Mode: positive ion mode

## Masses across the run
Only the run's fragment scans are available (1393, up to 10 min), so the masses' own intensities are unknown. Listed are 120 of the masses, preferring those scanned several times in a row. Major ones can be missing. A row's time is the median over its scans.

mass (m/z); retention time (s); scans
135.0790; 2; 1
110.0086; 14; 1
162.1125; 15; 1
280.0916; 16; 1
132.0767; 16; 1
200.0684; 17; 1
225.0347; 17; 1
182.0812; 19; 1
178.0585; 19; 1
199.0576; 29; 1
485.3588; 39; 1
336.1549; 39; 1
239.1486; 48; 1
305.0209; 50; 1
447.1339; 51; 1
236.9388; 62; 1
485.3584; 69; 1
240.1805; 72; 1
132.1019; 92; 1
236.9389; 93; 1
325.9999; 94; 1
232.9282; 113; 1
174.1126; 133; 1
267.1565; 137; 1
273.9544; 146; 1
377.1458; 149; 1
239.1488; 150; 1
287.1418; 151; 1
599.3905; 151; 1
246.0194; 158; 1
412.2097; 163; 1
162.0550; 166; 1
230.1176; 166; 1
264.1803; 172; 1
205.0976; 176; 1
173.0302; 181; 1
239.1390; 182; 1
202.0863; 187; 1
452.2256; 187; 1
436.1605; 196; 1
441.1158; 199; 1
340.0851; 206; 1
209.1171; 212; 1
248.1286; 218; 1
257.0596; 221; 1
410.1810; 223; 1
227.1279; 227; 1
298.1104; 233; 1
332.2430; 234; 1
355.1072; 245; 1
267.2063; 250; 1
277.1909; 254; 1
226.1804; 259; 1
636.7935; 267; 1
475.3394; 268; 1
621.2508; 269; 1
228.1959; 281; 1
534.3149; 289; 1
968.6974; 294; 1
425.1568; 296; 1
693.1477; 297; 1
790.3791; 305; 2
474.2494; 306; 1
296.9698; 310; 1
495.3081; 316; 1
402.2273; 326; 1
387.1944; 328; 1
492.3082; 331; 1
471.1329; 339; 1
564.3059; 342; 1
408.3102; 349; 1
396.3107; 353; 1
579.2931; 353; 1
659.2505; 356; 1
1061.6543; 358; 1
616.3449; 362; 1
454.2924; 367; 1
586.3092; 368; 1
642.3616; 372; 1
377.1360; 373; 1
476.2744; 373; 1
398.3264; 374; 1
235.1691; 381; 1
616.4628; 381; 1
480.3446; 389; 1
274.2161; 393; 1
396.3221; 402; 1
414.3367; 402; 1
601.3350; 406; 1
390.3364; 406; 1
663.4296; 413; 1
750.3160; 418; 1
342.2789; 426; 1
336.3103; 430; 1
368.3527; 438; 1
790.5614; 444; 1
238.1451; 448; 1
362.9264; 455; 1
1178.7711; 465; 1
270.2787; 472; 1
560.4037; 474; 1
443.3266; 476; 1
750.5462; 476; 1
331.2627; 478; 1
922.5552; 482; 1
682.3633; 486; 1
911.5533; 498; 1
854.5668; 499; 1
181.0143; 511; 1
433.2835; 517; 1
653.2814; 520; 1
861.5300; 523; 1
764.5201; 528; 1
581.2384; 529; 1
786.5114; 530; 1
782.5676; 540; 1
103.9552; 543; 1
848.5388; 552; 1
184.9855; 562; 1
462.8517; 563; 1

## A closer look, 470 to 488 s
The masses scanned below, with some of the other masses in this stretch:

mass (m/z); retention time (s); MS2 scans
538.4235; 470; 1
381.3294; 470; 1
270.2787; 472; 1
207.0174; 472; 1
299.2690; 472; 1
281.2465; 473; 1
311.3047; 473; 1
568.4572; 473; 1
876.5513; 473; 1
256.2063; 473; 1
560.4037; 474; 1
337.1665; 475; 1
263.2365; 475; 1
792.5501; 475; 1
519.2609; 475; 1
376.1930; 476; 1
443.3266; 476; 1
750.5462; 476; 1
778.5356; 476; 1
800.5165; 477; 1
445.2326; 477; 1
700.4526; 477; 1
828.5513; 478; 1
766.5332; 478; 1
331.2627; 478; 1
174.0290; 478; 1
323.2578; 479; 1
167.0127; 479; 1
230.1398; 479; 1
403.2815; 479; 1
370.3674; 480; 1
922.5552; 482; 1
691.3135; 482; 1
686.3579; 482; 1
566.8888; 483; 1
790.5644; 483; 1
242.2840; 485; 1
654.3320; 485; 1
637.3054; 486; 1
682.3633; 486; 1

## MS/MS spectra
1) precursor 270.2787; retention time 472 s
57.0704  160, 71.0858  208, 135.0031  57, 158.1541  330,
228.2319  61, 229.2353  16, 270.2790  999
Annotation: Composition C17H36NO+; not identified further.
Annotated peaks:
- m/z 57.0704 C4H9+
- m/z 71.0858 C5H11+ (loss of C12H25NO)
- m/z 158.1541 C9H20NO+ (loss of C8H16)
- m/z 228.2319 C14H30NO+ (loss of C3H6)
- m/z 270.2790 C17H36NO+ (precursor)

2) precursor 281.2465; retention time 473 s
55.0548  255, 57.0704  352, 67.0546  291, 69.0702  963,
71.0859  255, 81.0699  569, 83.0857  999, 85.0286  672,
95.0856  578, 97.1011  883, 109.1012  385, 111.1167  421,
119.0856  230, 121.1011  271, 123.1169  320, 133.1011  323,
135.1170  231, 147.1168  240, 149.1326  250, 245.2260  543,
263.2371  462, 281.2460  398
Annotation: Composition C18H33O2+; not identified further. Class: Fatty Acyls.
Annotated peaks:
- m/z 55.0548 C4H7+
- m/z 57.0704 C4H9+
- m/z 67.0546 C5H7+
- m/z 69.0702 C5H9+
- m/z 71.0859 C5H11+
- m/z 81.0699 C6H9+
- m/z 83.0857 C6H11+ (loss of C12H22O2)
- m/z 85.0286 C4H5O2+ (loss of C14H28)
- m/z 95.0856 C7H11+ (loss of C11H22O2)
- m/z 97.1011 C7H13+ (loss of C11H20O2)
- m/z 109.1012 C8H13+ (loss of C10H20O2)
- m/z 111.1167 C8H15+ (loss of C10H18O2)
- m/z 119.0856 C9H11+
- m/z 121.1011 C9H13+ (loss of C9H20O2)
- m/z 123.1169 C9H15+ (loss of C9H18O2)
- m/z 133.1011 C10H13+
- m/z 135.1170 C10H15+ (loss of C8H18O2)
- m/z 147.1168 C11H15+
- m/z 149.1326 C11H17+ (loss of C7H16O2)
- m/z 245.2260 C18H29+ (loss of 2 H2O)
- m/z 263.2371 C18H31O+ (loss of H2O)
- m/z 281.2460 C18H33O2+ (precursor)

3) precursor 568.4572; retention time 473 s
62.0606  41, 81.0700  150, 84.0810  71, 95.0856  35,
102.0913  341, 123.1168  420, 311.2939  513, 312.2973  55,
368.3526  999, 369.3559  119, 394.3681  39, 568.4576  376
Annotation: Composition C33H62NO6+; not identified further. Class: Fatty Acyls.
Annotated peaks:
- m/z 62.0606 C2H8NO+
- m/z 81.0700 C6H9+
- m/z 84.0810 C5H10N+
- m/z 102.0913 C5H12NO+
- m/z 123.1168 C9H15+
- m/z 311.2939 C20H39O2+
- m/z 368.3526 C23H46NO2+
- m/z 568.4576 C33H62NO6+ (precursor)

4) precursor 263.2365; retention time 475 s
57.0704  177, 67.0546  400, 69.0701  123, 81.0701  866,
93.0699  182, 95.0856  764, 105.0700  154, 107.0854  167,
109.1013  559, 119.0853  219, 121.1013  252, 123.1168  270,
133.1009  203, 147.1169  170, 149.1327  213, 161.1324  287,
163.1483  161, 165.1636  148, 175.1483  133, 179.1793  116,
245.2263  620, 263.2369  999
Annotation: Composition C18H31O+; not identified further. Class: Fatty Acyls.
Annotated peaks:
- m/z 57.0704 C4H9+
- m/z 67.0546 C5H7+ (loss of C13H24O)
- m/z 69.0701 C5H9+ (loss of C13H22O)
- m/z 81.0701 C6H9+ (loss of C12H22O)
- m/z 93.0699 C7H9+ (loss of C11H22O)
- m/z 95.0856 C7H11+ (loss of C11H20O)
- m/z 105.0700 C8H9+ (loss of C10H22O)
- m/z 107.0854 C8H11+ (loss of C10H20O)
- m/z 109.1013 C8H13+ (loss of C10H18O)
- m/z 119.0853 C9H11+ (loss of C9H20O)
- m/z 121.1013 C9H13+ (loss of C9H18O)
- m/z 123.1168 C9H15+ (loss of C9H16O)
- m/z 133.1009 C10H13+ (loss of C8H18O)
- m/z 147.1169 C11H15+ (loss of C7H16O)
- m/z 149.1327 C11H17+ (loss of C7H14O)
- m/z 161.1324 C12H17+ (loss of C6H14O)
- m/z 163.1483 C12H19+ (loss of C6H12O)
- m/z 165.1636 C12H21+ (loss of C6H10O)
- m/z 175.1483 C13H19+ (loss of C5H12O)
- m/z 179.1793 C13H23+ (loss of C5H8O)
- m/z 245.2263 C18H29+ (loss of H2O)
- m/z 263.2369 C18H31O+ (precursor)

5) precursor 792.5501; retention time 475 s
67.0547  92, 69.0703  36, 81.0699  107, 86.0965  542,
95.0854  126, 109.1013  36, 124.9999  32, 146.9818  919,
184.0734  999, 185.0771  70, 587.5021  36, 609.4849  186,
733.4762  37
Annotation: Tentative composition C43H80NNaO8P+. Class: Glycerophospholipids.
Annotated peaks:
- m/z 67.0547 C5H7+
- m/z 81.0699 C6H9+
- m/z 86.0965 C5H12N+
- m/z 95.0854 C7H11+
- m/z 146.9818 C2H5NaO4P+

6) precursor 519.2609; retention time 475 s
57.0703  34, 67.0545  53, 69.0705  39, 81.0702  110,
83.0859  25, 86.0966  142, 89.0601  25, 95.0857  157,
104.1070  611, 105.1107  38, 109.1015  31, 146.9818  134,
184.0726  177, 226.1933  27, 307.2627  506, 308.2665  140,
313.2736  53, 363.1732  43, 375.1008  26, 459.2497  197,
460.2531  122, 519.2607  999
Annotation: Small ions: 109.1015 C8H13+, 104.1070 C5H14NO+, 95.0857 C7H11+, 86.0966 C5H12N+, 81.0702 C6H9+, 69.0705 C5H9+, 67.0545 C5H7+, 57.0703 C4H9+. Often a marker: 104.1070 (choline); isomers are possible.

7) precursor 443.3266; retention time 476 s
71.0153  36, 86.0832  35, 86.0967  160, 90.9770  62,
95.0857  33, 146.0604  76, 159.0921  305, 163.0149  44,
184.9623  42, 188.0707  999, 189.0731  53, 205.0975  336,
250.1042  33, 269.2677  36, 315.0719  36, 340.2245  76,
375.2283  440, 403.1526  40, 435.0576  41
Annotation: [M+H]+ of C27H42N2O3; a weak lead is C16:0 N-Acyl Tryptophan, CCCCCCCCCCCCCCCC(=O)NC(Cc1c[nH]c2ccccc12)C(=O)O or something close to it. Class: Carboxylic acids and derivatives.
Annotated peaks:
- m/z 86.0967 C5H12N+
- m/z 146.0604 C9H8NO+
- m/z 159.0921 C10H11N2+
- m/z 188.0707 C11H10NO2+
- m/z 205.0975 C11H13N2O2+

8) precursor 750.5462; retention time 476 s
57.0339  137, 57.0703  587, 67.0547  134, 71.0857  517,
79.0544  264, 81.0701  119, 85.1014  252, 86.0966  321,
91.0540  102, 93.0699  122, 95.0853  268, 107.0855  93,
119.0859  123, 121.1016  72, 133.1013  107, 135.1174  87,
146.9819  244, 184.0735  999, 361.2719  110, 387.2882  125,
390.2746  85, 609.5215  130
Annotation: Tentative composition C43H77NO7P+. Class: Glycerophospholipids.
Annotated peaks:
- m/z 57.0339 C3H5O+
- m/z 57.0703 C4H9+
- m/z 67.0547 C5H7+
- m/z 71.0857 C5H11+
- m/z 79.0544 C6H7+
- m/z 81.0701 C6H9+
- m/z 85.1014 C6H13+
- m/z 86.0966 C5H12N+
- m/z 91.0540 C7H7+
- m/z 93.0699 C7H9+
- m/z 95.0853 C7H11+
- m/z 107.0855 C8H11+
- m/z 119.0859 C9H11+
- m/z 121.1016 C9H13+
- m/z 133.1013 C10H13+
- m/z 135.1174 C10H15+
- m/z 184.0735 C5H15NO4P+
- m/z 387.2882 C25H39O3+

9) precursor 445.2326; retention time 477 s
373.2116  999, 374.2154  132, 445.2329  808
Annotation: Tentative composition C20H39NaO7P+. A better scan would help confirm this.
Annotated peaks:
- m/z 373.2116 C17H35NaO5P+ (loss of C3H4O2)
- m/z 445.2329 C20H39NaO7P+ (precursor)

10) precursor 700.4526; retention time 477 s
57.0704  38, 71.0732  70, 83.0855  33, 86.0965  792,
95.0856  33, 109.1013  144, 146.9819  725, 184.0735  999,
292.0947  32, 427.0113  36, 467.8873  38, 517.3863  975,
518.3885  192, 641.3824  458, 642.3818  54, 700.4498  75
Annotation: Tentative composition C35H68NNaO9P+.
Annotated peaks:
- m/z 86.0965 C5H12N+
- m/z 109.1013 C8H13+
- m/z 146.9819 C2H5NaO4P+
- m/z 517.3863 C30H54NaO5+ (loss of C5H14NO4P)
- m/z 700.4498 C35H68NNaO9P+ (precursor)

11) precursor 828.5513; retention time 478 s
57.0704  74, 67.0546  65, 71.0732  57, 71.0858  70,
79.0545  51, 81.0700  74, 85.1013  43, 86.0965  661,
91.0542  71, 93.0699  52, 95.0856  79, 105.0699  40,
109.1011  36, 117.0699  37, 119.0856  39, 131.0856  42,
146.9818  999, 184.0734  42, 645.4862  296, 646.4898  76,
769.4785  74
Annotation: C46H80NNaO8P+; most likely C46H80NO8P as [M+Na]+. No structure assigned. Class: Glycerophospholipids.
Annotated peaks:
- m/z 57.0704 C4H9+
- m/z 67.0546 C5H7+
- m/z 71.0858 C5H11+
- m/z 79.0545 C6H7+
- m/z 81.0700 C6H9+
- m/z 85.1013 C6H13+
- m/z 86.0965 C5H12N+
- m/z 91.0542 C7H7+
- m/z 93.0699 C7H9+
- m/z 95.0856 C7H11+
- m/z 131.0856 C10H11+
- m/z 146.9818 C2H5NaO4P+
- m/z 769.4785 C43H71NaO8P+ (loss of C3H9N)

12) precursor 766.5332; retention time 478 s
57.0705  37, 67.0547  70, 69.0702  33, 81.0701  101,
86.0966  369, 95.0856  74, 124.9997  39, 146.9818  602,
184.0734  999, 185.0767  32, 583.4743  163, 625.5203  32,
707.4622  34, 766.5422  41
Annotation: Tentative composition C41H78NNaO8P+. Class: Glycerophospholipids.
Annotated peaks:
- m/z 67.0547 C5H7+
- m/z 81.0701 C6H9+
- m/z 86.0966 C5H12N+
- m/z 95.0856 C7H11+
- m/z 146.9818 C2H5NaO4P+
- m/z 583.4743 C38H63O4+
- m/z 766.5422 C41H78NNaO8P+ (precursor)

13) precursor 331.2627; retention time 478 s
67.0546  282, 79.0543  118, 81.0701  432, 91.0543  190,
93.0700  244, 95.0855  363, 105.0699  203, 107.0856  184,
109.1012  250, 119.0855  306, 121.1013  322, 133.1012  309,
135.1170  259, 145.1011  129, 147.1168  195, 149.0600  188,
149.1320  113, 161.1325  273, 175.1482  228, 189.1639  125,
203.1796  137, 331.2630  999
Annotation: Tentatively the lipid FA 22:4;O (C22H36O3, [M+H-H2O]+).
Annotated peaks:
- m/z 67.0546 C5H7+
- m/z 79.0543 C6H7+
- m/z 81.0701 C6H9+
- m/z 91.0543 C7H7+
- m/z 93.0700 C7H9+
- m/z 95.0855 C7H11+
- m/z 105.0699 C8H9+
- m/z 107.0856 C8H11+
- m/z 109.1012 C8H13+
- m/z 119.0855 C9H11+
- m/z 121.1013 C9H13+
- m/z 133.1012 C10H13+ (loss of C12H22O2)
- m/z 135.1170 C10H15+ (loss of C12H20O2)
- m/z 145.1011 C11H13+ (loss of C11H22O2)
- m/z 147.1168 C11H15+ (loss of C11H20O2)
- m/z 149.0600 C9H9O2+ (loss of C13H26)
- m/z 149.1320 C11H17+ (loss of C11H18O2)
- m/z 161.1325 C12H17+ (loss of C10H18O2)
- m/z 175.1482 C13H19+ (loss of C9H16O2)
- m/z 189.1639 C14H21+ (loss of C8H14O2)
- m/z 203.1796 C15H23+ (loss of C7H12O2)
- m/z 331.2630 C22H35O2+ (precursor)

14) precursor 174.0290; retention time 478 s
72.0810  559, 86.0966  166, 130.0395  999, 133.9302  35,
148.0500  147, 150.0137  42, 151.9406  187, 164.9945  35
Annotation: Precursor loses CO2 to 130.0395. Small ions: 130.0395 C7H4N3+.

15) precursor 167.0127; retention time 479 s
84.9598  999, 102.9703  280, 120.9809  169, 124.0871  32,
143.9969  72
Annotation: Likely inorganic or metal-containing ion.

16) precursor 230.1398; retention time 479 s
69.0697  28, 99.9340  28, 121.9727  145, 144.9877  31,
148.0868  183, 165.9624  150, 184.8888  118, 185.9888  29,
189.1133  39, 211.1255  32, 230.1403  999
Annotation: Tentative composition C12H16N5+. This ion alone may not settle the call.

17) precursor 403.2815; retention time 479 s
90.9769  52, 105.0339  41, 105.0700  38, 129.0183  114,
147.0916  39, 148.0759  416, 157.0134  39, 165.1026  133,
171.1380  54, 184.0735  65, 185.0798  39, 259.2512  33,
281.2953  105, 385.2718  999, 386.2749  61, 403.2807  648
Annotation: Tentative composition C23H40NaO4+. A better scan would help confirm this.
Annotated peaks:
- m/z 105.0339 C7H5O+
- m/z 129.0183 C5H5O4+
- m/z 171.1380 C10H19O2+
- m/z 385.2718 C23H38NaO3+ (loss of H2O)
- m/z 403.2807 C23H40NaO4+ (precursor)

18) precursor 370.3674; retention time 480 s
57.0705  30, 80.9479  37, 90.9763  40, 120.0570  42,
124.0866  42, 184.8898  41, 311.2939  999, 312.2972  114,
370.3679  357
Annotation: Tentative composition C23H48NO2+. A better scan would help confirm this.
Ranked candidates for C23H48NO2 [M]+:
- Choline stearate, CCCCCCCCCCCCCCCCCC(=O)OCC[N+](C)(C)C: 15%
- not listed: 85%
Annotated peaks:
- m/z 311.2939 C20H39O2+ (loss of C3H9N)
- m/z 370.3679 C23H48NO2+ (precursor)

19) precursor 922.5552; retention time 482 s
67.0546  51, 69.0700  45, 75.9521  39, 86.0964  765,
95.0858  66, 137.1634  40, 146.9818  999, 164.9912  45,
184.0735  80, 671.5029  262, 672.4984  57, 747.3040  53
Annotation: Tentative composition C51H82NNaO10P+. This ion alone may not settle the call.
Annotated peaks:
- m/z 67.0546 C5H7+
- m/z 69.0700 C5H9+
- m/z 86.0964 C5H12N+
- m/z 95.0858 C7H11+
- m/z 146.9818 C2H5NaO4P+

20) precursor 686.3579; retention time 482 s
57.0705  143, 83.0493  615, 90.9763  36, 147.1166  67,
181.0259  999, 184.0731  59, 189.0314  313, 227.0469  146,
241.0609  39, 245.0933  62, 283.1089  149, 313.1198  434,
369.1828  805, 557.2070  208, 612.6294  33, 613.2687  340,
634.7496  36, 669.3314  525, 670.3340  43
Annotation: C34H58NO9P2+; most likely C34H54O9P2 as [M+NH4]+. No structure assigned.
Annotated peaks:
- m/z 57.0705 C4H9+
- m/z 83.0493 C5H7O+
- m/z 147.1166 C11H15+
- m/z 181.0259 C5H10O5P+
- m/z 184.0731 C5H15NO4P+
- m/z 189.0314 C7H10O4P+
- m/z 227.0469 C10H12O4P+
- m/z 245.0933 C11H18O4P+
- m/z 283.1089 C14H20O4P+
- m/z 313.1198 C15H22O5P+
- m/z 369.1828 C19H30O5P+
- m/z 557.2070 C26H39O9P2+ (loss of C8H19N)
- m/z 613.2687 C30H47O9P2+ (loss of C4H11N)
- m/z 669.3314 C34H55O9P2+ (loss of NH3)

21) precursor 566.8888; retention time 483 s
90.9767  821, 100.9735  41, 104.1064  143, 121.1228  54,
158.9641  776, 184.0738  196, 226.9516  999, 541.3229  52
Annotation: Likely salt cluster ion.

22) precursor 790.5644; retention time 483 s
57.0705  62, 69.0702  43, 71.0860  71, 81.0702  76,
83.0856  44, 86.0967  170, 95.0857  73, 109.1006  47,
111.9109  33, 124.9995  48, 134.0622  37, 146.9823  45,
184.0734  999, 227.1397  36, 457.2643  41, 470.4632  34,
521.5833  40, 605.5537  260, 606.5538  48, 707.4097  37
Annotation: Small ions: 95.0857 C7H11+, 86.0967 C5H12N+, 81.0702 C6H9+, 71.0860 C5H11+.

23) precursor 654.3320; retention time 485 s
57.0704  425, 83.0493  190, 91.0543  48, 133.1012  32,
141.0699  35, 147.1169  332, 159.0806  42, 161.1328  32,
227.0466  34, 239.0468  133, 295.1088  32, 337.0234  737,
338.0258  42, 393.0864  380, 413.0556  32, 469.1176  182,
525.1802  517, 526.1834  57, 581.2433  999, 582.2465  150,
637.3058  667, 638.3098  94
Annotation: Tentatively CC(C)(C)c1ccc(OP2(=O)OCC3(CO2)COP(=O)(Oc2ccc(C(C)(C)C)cc2C(C)(C)C)OC3)c(C(C)(C)C)c1 (C33H50O8P2, [M+NH4]+).
Ranked candidates for C33H50O8P2 [M+NH4]+:
- CC(C)(C)c1ccc(OP2(=O)OCC3(CO2)COP(=O)(Oc2ccc(C(C)(C)C)cc2C(C)(C)C)OC3)c(C(C)(C)C)c1: 64%
- not listed: 36%
Annotated peaks:
- m/z 57.0704 C4H9+
- m/z 83.0493 C5H7O+
- m/z 91.0543 C7H7+
- m/z 147.1169 C11H15+
- m/z 159.0806 C11H11O+
- m/z 239.0468 C11H12O4P+
- m/z 337.0234 C11H15O8P2+
- m/z 393.0864 C15H23O8P2+
- m/z 469.1176 C21H27O8P2+ (loss of C12H27N)
- m/z 525.1802 C25H35O8P2+ (loss of C8H19N)
- m/z 581.2433 C29H43O8P2+ (loss of C4H11N)
- m/z 637.3058 C33H51O8P2+ (loss of NH3)

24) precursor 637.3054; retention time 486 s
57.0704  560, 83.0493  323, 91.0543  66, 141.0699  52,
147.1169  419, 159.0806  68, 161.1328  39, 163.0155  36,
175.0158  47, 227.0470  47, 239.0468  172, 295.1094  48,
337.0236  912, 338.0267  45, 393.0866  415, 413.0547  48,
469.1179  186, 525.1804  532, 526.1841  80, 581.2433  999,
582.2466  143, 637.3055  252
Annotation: Appears at about the same time as scan 23, and the two masses fit one molecule, C33H50O8P2, as [M+NH4]+ there and [M+H]+ here. That would make the ion C33H51O8P2+.
Ranked candidates for C33H50O8P2 [M+H]+:
- CC(C)(C)c1ccc(OP2(=O)OCC3(CO2)COP(=O)(Oc2ccc(C(C)(C)C)cc2C(C)(C)C)OC3)c(C(C)(C)C)c1: 49%
- not listed: 51%
Annotated peaks:
- m/z 57.0704 C4H9+
- m/z 83.0493 C5H7O+
- m/z 91.0543 C7H7+
- m/z 141.0699 C11H9+
- m/z 147.1169 C11H15+
- m/z 159.0806 C11H11O+
- m/z 175.0158 C6H8O4P+
- m/z 227.0470 C10H12O4P+
- m/z 239.0468 C11H12O4P+
- m/z 295.1094 C15H20O4P+
- m/z 337.0236 C11H15O8P2+
- m/z 393.0866 C15H23O8P2+
- m/z 413.0547 C17H19O8P2+
- m/z 469.1179 C21H27O8P2+ (loss of C12H24)
- m/z 525.1804 C25H35O8P2+ (loss of C8H16)
- m/z 581.2433 C29H43O8P2+ (loss of C4H8)
- m/z 637.3055 C33H51O8P2+ (precursor)

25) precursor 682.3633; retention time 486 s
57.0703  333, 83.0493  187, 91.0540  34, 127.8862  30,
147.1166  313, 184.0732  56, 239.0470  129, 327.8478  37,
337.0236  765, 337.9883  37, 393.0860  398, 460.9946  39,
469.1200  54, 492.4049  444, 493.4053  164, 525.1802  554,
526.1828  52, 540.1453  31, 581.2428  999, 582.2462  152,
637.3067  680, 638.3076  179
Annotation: Precursor loses C2H7N to 637.3067. Small ions: 147.1166 C11H15+, 83.0493 C5H7O+, 57.0703 C4H9+. Candidate ion formulas, none certain: C35H58NO8P2+ 0.18.

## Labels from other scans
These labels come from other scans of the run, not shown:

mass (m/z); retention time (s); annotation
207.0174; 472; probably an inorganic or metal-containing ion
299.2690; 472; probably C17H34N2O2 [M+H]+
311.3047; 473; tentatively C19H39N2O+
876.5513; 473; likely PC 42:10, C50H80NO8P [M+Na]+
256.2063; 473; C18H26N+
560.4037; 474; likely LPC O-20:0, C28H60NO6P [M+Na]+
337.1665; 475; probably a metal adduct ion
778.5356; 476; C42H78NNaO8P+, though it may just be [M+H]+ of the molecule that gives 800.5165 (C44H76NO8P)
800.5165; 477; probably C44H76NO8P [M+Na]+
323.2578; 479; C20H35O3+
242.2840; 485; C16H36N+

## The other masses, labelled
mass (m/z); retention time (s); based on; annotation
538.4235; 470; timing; probably [M+H]+ of the molecule that gives 560.4037 (likely LPC O-20:0)
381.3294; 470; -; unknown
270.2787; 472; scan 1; C17H36NO+
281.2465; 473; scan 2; C18H33O2+
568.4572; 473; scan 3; C33H62NO6+
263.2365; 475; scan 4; C18H31O+
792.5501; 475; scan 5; tentatively C43H80NNaO8P+
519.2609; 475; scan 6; unknown
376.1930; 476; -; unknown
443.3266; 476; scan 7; tentatively C16:0 N-Acyl Tryptophan or an isomer, C27H42N2O3 [M+H]+
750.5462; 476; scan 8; tentatively C43H77NO7P+
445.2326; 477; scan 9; tentatively C20H39NaO7P+
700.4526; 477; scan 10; tentatively C35H68NNaO9P+
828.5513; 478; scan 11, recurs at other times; probably C46H80NO8P [M+Na]+ (perhaps background, or a peak's tail)
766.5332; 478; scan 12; tentatively C41H78NNaO8P+
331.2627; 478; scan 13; tentatively FA 22:4;O, C22H36O3 [M+H-H2O]+
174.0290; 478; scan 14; unknown
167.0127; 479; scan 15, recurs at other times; probably an inorganic or metal-containing ion (perhaps background, or a peak's tail)
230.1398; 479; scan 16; tentatively C12H16N5+
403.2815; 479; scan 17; tentatively C23H40NaO4+
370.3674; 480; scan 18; tentatively C23H48NO2+
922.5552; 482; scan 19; tentatively C51H82NNaO10P+
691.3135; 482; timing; probably [M+Na]+ of the molecule that gives 686.3579 (C34H54O9P2)
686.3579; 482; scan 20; probably C34H54O9P2 [M+NH4]+
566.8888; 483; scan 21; probably a salt cluster ion
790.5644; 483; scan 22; unknown
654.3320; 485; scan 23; tentatively CC(C)(C)c1ccc(OP2(=O)OCC3(CO2)COP(=O)(Oc2ccc(C(C)(C)C)cc2C(C)(C)C)OC3)c(C(C)(C)C)c1, C33H50O8P2 [M+NH4]+, usually a lab contaminant
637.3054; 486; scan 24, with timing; probably [M+H]+ of the molecule that gives 654.3320 (C33H50O8P2), usually a lab contaminant
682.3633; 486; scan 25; unknown

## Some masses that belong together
- At 474 s, 2 masses probably come from one molecule, likely LPC O-20:0 (C28H60NO6P): 560.4037 [M+Na]+ and 538.4235 [M+H]+.
- At 482 s, 2 masses probably come from one molecule, C34H54O9P2: 686.3579 [M+NH4]+ and 691.3135 [M+Na]+.
- At 485 s, 2 masses probably come from one molecule, tentatively CC(C)(C)c1ccc(OP2(=O)OCC3(CO2)COP(=O)(Oc2ccc(C(C)(C)C)cc2C(C)(C)C)OC3)c(C(C)(C)C)c1 (C33H50O8P2), usually a lab contaminant: 654.3320 [M+NH4]+ and 637.3054 [M+H]+.